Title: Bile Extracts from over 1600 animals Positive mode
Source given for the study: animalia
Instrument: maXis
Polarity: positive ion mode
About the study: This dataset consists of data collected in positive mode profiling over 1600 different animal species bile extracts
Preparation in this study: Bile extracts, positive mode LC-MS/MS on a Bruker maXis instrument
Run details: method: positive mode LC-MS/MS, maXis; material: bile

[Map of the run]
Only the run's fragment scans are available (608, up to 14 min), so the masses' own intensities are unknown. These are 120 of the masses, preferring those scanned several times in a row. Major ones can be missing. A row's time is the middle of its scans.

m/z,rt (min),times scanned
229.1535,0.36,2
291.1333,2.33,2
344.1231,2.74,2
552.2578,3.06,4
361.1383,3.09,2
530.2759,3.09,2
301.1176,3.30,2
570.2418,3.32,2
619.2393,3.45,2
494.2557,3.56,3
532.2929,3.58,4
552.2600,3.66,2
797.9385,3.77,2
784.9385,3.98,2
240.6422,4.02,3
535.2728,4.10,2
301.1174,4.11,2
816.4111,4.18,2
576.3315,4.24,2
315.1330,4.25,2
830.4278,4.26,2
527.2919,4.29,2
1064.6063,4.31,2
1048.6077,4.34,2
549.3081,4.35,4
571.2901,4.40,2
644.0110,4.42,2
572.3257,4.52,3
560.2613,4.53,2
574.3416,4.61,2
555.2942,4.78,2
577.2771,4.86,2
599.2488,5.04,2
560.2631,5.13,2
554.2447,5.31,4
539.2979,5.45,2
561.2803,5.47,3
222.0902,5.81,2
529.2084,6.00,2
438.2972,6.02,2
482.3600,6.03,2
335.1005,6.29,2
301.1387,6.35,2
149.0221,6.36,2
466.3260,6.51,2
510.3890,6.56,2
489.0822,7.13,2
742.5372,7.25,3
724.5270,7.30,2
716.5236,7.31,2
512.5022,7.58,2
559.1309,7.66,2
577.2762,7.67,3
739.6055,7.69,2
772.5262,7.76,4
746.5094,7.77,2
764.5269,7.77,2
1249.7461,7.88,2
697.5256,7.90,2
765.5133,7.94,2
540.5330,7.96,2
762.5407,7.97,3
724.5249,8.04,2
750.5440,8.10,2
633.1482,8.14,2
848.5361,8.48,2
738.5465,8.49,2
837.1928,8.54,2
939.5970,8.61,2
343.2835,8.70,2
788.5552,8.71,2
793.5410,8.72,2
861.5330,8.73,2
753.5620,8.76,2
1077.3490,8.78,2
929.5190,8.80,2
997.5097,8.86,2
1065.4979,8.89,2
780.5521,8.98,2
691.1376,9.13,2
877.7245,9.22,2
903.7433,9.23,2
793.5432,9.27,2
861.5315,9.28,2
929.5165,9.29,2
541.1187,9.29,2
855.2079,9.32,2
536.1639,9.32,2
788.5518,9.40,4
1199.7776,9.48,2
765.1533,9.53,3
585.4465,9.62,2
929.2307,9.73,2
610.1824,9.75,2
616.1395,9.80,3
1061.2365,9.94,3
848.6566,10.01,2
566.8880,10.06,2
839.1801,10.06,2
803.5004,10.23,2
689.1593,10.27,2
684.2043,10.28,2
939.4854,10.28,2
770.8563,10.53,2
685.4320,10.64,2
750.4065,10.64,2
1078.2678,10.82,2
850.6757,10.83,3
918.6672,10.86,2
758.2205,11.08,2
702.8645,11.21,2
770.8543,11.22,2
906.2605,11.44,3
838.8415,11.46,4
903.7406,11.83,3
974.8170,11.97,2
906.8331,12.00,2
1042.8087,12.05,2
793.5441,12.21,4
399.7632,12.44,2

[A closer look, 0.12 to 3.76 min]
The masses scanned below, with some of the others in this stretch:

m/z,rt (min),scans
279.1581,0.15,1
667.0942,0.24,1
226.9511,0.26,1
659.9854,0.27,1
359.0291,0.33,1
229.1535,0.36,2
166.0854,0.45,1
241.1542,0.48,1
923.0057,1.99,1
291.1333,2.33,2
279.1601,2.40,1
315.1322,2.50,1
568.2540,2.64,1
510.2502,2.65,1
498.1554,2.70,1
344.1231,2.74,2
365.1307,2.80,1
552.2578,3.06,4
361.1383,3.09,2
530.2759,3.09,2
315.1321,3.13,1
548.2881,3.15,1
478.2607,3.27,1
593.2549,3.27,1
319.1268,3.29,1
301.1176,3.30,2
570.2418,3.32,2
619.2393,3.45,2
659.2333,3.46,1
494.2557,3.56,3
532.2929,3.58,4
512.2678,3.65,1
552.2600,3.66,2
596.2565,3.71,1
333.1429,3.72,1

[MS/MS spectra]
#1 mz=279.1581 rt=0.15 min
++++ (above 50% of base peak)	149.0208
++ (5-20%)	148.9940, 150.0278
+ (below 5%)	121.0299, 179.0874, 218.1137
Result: Best ion formula, uncertain: C16H23O4+. This spectrum alone may not be enough to confirm it. Some main peaks are unassigned, so the spectrum may be mixed.

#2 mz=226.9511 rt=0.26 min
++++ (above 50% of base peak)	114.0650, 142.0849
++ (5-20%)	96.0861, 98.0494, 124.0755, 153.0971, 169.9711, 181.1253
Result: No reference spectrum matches. Formula: undetermined.

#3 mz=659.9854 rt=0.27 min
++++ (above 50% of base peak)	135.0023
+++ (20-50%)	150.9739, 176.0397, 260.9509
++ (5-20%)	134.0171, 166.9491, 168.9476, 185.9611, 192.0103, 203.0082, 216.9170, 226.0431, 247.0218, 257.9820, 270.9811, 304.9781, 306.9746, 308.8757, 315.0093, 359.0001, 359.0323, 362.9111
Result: Reads as inorganic or metal-containing ion. This scan alone may not settle the call. (p = 0.64)

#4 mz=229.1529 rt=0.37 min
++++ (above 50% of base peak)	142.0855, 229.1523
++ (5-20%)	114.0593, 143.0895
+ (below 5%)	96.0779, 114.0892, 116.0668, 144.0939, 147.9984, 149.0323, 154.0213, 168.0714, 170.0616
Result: Best ion formula, uncertain: C11H21N2O3+. This scan alone may not settle the call. (p = 0.88).
Fragment ions: 229.1523: C11H21N2O3+ precursor; 142.0855: C7H12NO2+ loss of C4H9NO

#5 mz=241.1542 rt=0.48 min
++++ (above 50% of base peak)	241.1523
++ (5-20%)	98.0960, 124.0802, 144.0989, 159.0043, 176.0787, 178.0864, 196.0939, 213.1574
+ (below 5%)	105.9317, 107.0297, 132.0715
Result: Best ion formula, uncertain: C12H21N2O3+.

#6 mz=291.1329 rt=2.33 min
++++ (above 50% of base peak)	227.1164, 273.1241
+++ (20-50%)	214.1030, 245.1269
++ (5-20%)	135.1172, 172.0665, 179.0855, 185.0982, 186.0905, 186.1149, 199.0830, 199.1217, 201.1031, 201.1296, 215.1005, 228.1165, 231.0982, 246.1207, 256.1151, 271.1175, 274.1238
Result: Ion formula C15H19N2O4+; adduct and structure open. This scan alone may not settle the call.

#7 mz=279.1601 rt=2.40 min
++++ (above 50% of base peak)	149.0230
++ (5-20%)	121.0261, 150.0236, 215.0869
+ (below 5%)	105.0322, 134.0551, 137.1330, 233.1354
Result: Best ion formula, uncertain: C16H23O4+. This scan alone may not settle the call. (p = 0.80).
Fragment ions: 149.0230: C8H5O3+

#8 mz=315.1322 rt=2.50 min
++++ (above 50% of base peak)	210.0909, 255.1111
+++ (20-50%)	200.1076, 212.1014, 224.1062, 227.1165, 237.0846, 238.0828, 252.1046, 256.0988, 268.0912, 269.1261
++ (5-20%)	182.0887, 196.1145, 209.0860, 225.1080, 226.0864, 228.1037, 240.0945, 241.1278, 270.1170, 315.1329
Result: Likely formula C17H18N2O4 ([M+H]+, ion C17H19N2O4+).

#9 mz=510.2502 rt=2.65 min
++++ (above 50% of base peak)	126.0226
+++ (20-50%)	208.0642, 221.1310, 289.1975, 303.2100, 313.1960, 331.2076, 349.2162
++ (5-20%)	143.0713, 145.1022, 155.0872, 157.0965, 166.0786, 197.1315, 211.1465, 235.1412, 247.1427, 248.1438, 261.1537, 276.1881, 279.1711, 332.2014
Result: Best ion formula, uncertain: C26H40NO7S+. (p = 0.71).
Fragment ions: 331.2076: C21H31OS+; 313.1960: C21H29S+; 303.2100: C23H27+; 289.1975: C19H29S+; 279.1711: C20H23O+; 276.1881: C18H28S+•; 261.1537: C16H23NS+•; 221.1310: C17H17+; 211.1465: C16H19+; 197.1315: C15H17+; 155.0872: C9H15S+; 143.0713: C10H9N+•

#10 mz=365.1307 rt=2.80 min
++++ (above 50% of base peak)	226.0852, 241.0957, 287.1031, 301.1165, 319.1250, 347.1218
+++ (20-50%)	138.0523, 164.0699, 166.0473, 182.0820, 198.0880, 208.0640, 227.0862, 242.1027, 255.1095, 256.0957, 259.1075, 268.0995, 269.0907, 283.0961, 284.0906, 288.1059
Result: Reads as calcium adduct ion (CaC17H27NO3S+). (p = 0.51)

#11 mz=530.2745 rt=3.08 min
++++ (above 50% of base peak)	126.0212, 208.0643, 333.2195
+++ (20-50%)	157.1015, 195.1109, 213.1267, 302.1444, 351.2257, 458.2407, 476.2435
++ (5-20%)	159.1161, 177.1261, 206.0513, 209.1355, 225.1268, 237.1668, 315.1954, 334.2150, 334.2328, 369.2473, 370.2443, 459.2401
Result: Likely formula C26H43NO8S ([M+H]+, ion C26H44NO8S+). (p = 0.93).
Fragment ions: 476.2435: C26H38NO5S+ loss of 3 H2O; 459.2401: C23H39O7S+ loss of C3H5NO; 369.2473: C17H37O8+; 334.2150: C23H28NO+; 333.2195: C24H29O+; 237.1668: C15H25S+; 225.1268: C16H17O+; 213.1267: C15H17O+; 209.1355: C13H21S+; 177.1261: C12H17O+; 159.1161: C12H15+; 126.0212: C2H8NO3S+

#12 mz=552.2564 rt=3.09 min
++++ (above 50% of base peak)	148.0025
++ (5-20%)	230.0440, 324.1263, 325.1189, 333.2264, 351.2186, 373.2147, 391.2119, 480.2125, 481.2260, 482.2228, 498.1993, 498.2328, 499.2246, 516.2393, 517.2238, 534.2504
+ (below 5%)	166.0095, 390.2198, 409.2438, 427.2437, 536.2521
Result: Appears at about the same time as scan 11, and together they fit one molecule, C26H43NO8S, as [M+H]+ there and [M+Na]+ here. So this ion is probably C26H43NNaO8S+.
Fragment ions: 534.2504: C26H41NNaO7S+ loss of H2O; 481.2260: C25H37O7S+; 427.2437: C24H36NaO5+; 373.2147: C21H34NaO2S+; 351.2186: C17H35O5S+; 333.2264: C17H33O6+; 324.1263: C16H22NO4S+; 166.0095: C5H5NNaO4+

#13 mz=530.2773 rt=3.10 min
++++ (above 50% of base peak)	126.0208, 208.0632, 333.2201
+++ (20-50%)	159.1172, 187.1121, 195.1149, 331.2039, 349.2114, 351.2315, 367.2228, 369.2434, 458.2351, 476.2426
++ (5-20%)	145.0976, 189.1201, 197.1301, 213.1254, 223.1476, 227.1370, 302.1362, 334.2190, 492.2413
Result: Likely formula C26H43NO8S ([M+H]+, ion C26H44NO8S+). (p = 0.89).
Fragment ions: 476.2426: C26H38NO5S+ loss of 3 H2O; 458.2351: C26H36NO4S+; 369.2434: C21H37O3S+; 367.2228: C24H31O3+; 333.2201: C24H29O+; 331.2039: C24H27O+; 302.1362: C14H22O7+•; 223.1476: C17H19+; 213.1254: C15H17O+; 208.0632: C7H14NO4S+; 195.1149: C15H15+; 126.0208: C2H8NO3S+

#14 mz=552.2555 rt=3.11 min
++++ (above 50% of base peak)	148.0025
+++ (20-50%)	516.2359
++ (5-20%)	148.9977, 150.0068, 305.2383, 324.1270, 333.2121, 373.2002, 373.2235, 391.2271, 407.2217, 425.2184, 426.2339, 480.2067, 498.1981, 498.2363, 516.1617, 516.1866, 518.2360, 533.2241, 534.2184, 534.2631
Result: Appears at about the same time as scan 11, and the two masses fit one molecule, C26H43NO8S, as [M+H]+ there and [M+Na]+ here. The ion is then C26H43NNaO8S+.
Fragment ions: 425.2184: C19H37O8S+

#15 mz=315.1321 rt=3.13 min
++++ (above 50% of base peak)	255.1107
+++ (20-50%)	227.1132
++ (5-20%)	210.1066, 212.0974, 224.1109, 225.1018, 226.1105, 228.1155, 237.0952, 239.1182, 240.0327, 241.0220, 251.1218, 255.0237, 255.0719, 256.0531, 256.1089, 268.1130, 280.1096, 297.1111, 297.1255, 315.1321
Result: Likely formula C17H18N2O4 ([M+H]+, ion C17H19N2O4+). (p = 0.84).
Ranked candidates for C17H18N2O4 [M+H]+: DMCM, CCc1c(C(=O)OC)ncc2[nH]c3cc(OC)c(OC)cc3c12 0.28; not listed 0.72
Fragment ions: 315.1321: C17H19N2O4+ precursor; 256.1089: C16H16O3+•; 255.1107: C15H15N2O2+ loss of C2H4O2; 239.1182: C15H15N2O+ loss of C2H4O3; 225.1018: C14H13N2O+ loss of C3H6O3

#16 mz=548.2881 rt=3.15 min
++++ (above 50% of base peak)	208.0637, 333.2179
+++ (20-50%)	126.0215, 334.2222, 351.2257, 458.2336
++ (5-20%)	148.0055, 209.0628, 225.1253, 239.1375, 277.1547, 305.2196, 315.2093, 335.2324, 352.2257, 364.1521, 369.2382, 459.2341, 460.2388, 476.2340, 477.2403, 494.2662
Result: Best ion formula, uncertain: C26H46NO9S+. (p = 0.70). Likely class: Steroids and steroid derivatives.
Ranked candidates for C26H45NO9S [M+H]+: CC(CCC(=O)NCCS(=O)(=O)O)C1C(O)CC2C3C(O)C(O)C4CC(O)CCC4(C)C3CC(O)C21C (in silico) 0.05; CC(CCC(=O)NCCS(=O)(=O)O)C1C(O)CC2C3C(O)CC4CC(O)CC(O)C4(C)C3CC(O)C21C (in silico) 0.04; CC(CCC(=O)NCCS(=O)(=O)O)C1C(O)CC2C3C(O)CC4CC(O)C(O)CC4(C)C3CC(O)C21C (in silico) 0.03; not listed 0.88
Fragment ions: 369.2382: C24H33O3+; 352.2257: C23H30NO2+; 333.2179: C24H29O+; 225.1253: C16H17O+; 209.0628: C11H13O2S+; 208.0637: C7H14NO4S+; 148.0055: C4H6NO3S+; 126.0215: C2H8NO3S+

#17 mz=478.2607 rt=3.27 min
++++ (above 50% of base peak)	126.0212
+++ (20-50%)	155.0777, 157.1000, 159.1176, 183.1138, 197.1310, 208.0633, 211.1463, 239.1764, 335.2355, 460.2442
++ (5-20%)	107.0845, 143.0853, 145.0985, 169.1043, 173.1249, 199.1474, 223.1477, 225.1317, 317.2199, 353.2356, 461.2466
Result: [M+H-2H2O]+ of C26H43NO7S; probably CC(CCC(=O)NCCS(=O)(=O)O)C1CCC2C3C(O)CC4CC(O)CCC4(C)C3CC(=O)C12C or a near isomer. (p = 0.74). Likely class: Steroids and steroid derivatives.
Ranked candidates for C26H43NO7S [M+H-2H2O]+: CC(CCC(=O)NCCS(=O)(=O)O)C1CCC2C3C(O)CC4CC(O)CCC4(C)C3CC(=O)C12C 0.12; not listed 0.88
Fragment ions: 335.2355: C24H31O+; 223.1477: C17H19+; 211.1463: C16H19+; 208.0633: C7H14NO4S+; 199.1474: C15H19+; 197.1310: C15H17+; 169.1043: C10H17S+; 157.1000: C12H13+; 143.0853: C11H11+; 126.0212: C2H8NO3S+; 107.0845: C8H11+

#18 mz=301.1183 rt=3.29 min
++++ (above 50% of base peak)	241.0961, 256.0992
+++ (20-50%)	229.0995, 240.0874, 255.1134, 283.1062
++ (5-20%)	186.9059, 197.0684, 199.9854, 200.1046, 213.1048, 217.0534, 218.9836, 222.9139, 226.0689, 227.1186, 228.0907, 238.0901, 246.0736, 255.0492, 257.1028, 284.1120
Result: Best ion formula, uncertain: C16H17N2O4+.

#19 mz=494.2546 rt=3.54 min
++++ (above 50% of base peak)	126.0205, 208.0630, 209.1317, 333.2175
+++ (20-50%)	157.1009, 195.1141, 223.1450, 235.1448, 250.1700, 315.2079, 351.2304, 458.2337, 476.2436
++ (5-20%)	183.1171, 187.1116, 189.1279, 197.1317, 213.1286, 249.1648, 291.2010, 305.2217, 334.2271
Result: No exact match. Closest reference: a known compound, CC(CCC(=O)NCCS(=O)(=O)O)C1CCC2C3C(O)CC4CC(=O)CCC4(C)C3CC(O)C12C ([M+H-H2O]+ 496.2727), shifted by -2.0157 (-H2). 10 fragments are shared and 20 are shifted. That gives C26H40NO6S+. Treat the relationship as a lead only.
Fragment ions: 476.2436: C26H38NO5S+ loss of H2O; 458.2337: C26H36NO4S+ loss of 2 H2O; 351.2304: C24H31O2+; 333.2175: C24H29O+; 315.2079: C24H27+; 249.1648: C16H25S+; 213.1286: C12H21OS+; 209.1317: C16H17+; 208.0630: C7H14NO4S+; 197.1317: C15H17+; 183.1171: C14H15+; 157.1009: C12H13+; 126.0205: C2H8NO3S+

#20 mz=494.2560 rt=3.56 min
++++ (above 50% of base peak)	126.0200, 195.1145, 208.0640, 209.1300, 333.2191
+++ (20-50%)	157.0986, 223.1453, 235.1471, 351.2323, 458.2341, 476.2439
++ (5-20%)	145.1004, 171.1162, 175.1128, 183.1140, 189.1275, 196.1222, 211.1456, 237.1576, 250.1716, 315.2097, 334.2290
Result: Best ion formula, uncertain: C26H40NO6S+. This scan alone may not settle the call. (p = 0.89).
Fragment ions: 476.2439: C26H38NO5S+ loss of H2O; 458.2341: C26H36NO4S+ loss of 2 H2O; 333.2191: C24H29O+; 315.2097: C24H27+; 250.1716: C19H22+•; 235.1471: C18H19+; 208.0640: C7H14NO4S+; 189.1275: C13H17O+; 171.1162: C13H15+; 145.1004: C11H13+

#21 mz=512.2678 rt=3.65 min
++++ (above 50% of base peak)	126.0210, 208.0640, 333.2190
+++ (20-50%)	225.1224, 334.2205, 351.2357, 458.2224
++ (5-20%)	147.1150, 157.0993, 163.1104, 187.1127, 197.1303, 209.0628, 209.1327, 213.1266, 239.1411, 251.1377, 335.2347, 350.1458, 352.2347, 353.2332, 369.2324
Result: Likely formula C26H41NO7S ([M+H]+, ion C26H42NO7S+). (p = 0.82).
Fragment ions: 369.2324: C20H35NO3S+•; 353.2332: C17H37O5S+; 335.2347: C24H31O+; 333.2190: C24H29O+; 239.1411: C17H19O+; 213.1266: C15H17O+; 209.1327: C16H17+; 209.0628: C11H13O2S+; 208.0640: C7H14NO4S+; 197.1303: C15H17+; 163.1104: C11H15O+; 126.0210: C2H8NO3S+

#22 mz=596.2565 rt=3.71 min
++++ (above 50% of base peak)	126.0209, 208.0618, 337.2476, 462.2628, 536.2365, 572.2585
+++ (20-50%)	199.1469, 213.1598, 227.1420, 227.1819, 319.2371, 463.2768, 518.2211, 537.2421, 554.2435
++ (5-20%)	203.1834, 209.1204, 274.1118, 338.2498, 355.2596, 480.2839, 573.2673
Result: Best ion formula, uncertain: C26H46NO10S2+. (p = 0.68).
Ranked candidates for C26H45NO10S2 [M+H]+: 3-Sulfocholyltaurine, CC(CCC(=O)NCCS(=O)(=O)O)C1CCC2C3C(O)CC4CC(OS(=O)(=O)O)CCC4(C)C3CC(O)C12C 0.21; CC(CCC(=O)NCCS(=O)(=O)O)C1CCC2C3C(OS(=O)(=O)O)CC4CC(O)CCC4(C)C3CC(O)C12C 0.04; not listed 0.75
Fragment ions: 554.2435: C24H44NO9S2+ loss of C2H2O; 518.2211: C24H40NO7S2+ loss of C2H6O3; 355.2596: C24H35O2+; 274.1118: C8H20NO9+; 227.1819: C14H27S+; 227.1420: C16H19O+; 209.1204: C9H21O3S+; 208.0618: C7H14NO4S+; 199.1469: C15H19+; 126.0209: C2H8NO3S+

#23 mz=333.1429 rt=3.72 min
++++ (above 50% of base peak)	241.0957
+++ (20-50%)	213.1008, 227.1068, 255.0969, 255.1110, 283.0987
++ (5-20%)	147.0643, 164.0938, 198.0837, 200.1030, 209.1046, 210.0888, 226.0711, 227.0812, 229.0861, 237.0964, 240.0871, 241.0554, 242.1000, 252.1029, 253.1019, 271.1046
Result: Best ion formula, uncertain: C17H21N2O5+. Another ion of the same compound would help confirm this. (p = 0.66).
Fragment ions: 255.1110: C15H15N2O2+ loss of C2H6O3; 255.0969: C11H15N2O5+ loss of C6H6; 241.0957: C14H13N2O2+ loss of C3H8O3; 240.0871: C14H12N2O2+•; 229.0861: C14H13O3+; 227.1068: C15H15O2+; 227.0812: C13H11N2O2+; 226.0711: C10H12NO5+; 213.1008: C13H13N2O+; 210.0888: C11H14O4+•; 147.0643: C6H11O4+

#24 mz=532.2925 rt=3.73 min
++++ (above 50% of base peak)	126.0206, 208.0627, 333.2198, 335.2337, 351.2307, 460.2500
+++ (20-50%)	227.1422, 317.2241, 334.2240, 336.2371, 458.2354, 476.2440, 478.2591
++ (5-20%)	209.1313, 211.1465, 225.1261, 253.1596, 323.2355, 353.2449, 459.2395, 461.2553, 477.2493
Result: Likely formula C26H45NO8S ([M+H]+, ion C26H46NO8S+). This scan alone may not settle the call. (p = 0.85).
Fragment ions: 478.2591: C26H40NO5S+ loss of 3 H2O; 460.2500: C26H38NO4S+; 353.2449: C24H33O2+; 351.2307: C24H31O2+; 335.2337: C24H31O+; 333.2198: C24H29O+; 323.2355: C23H31O+; 317.2241: C24H29+; 253.1596: C15H25OS+; 227.1422: C16H19O+; 225.1261: C16H17O+; 211.1465: C16H19+; 209.1313: C16H17+; 208.0627: C7H14NO4S+; 126.0206: C2H8NO3S+

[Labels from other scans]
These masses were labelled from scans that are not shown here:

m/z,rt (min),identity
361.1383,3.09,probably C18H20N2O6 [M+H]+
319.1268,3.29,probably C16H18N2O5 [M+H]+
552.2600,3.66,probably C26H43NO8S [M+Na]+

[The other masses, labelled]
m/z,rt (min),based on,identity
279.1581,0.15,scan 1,tentatively C16H23O4+ (the spectrum may be mixed)
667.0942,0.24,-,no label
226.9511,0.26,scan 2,no label
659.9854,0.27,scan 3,probably an inorganic or metal-containing ion
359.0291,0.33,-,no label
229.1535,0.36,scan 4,tentatively C11H21N2O3+
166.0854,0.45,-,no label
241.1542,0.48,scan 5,tentatively C12H21N2O3+
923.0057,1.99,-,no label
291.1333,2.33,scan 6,probably C15H19N2O4+
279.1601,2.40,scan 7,tentatively C16H23O4+
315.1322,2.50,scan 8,probably C17H18N2O4 [M+H]+
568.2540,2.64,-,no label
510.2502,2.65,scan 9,tentatively C26H40NO7S+
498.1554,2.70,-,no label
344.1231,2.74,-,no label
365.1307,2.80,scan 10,probably a calcium adduct ion
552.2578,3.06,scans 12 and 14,probably C26H43NO8S [M+Na]+
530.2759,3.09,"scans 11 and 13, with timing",probably [M+H]+ of the molecule that gives 552.2578 (C26H43NO8S)
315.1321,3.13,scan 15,probably C17H18N2O4 [M+H]+
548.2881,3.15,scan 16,tentatively C26H46NO9S+
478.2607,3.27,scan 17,"likely CC(CCC(=O)NCCS(=O)(=O)O)C1CCC2C3C(O)CC4CC(O)CCC4(C)C3CC(=O)C12C or an isomer, C26H43NO7S [M+H-2H2O]+"
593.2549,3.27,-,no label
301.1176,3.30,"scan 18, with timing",probably [M+H-H2O]+ of the molecule that gives 319.1268 (C16H18N2O5)
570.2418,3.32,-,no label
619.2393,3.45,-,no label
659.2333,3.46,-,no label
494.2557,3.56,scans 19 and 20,C26H40NO6S+
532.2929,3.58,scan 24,probably C26H45NO8S [M+H]+
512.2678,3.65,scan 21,probably C26H41NO7S [M+H]+
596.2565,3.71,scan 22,tentatively C26H46NO10S2+
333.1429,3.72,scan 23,tentatively C17H21N2O5+

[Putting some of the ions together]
- At 3.06 min, 2 masses probably come from one molecule, C26H43NO8S: 552.2578 [M+Na]+ and 530.2759 [M+H]+.
- At 3.29 min, 2 masses probably come from one molecule, C16H18N2O5: 319.1268 [M+H]+ and 301.1176 [M+H-H2O]+.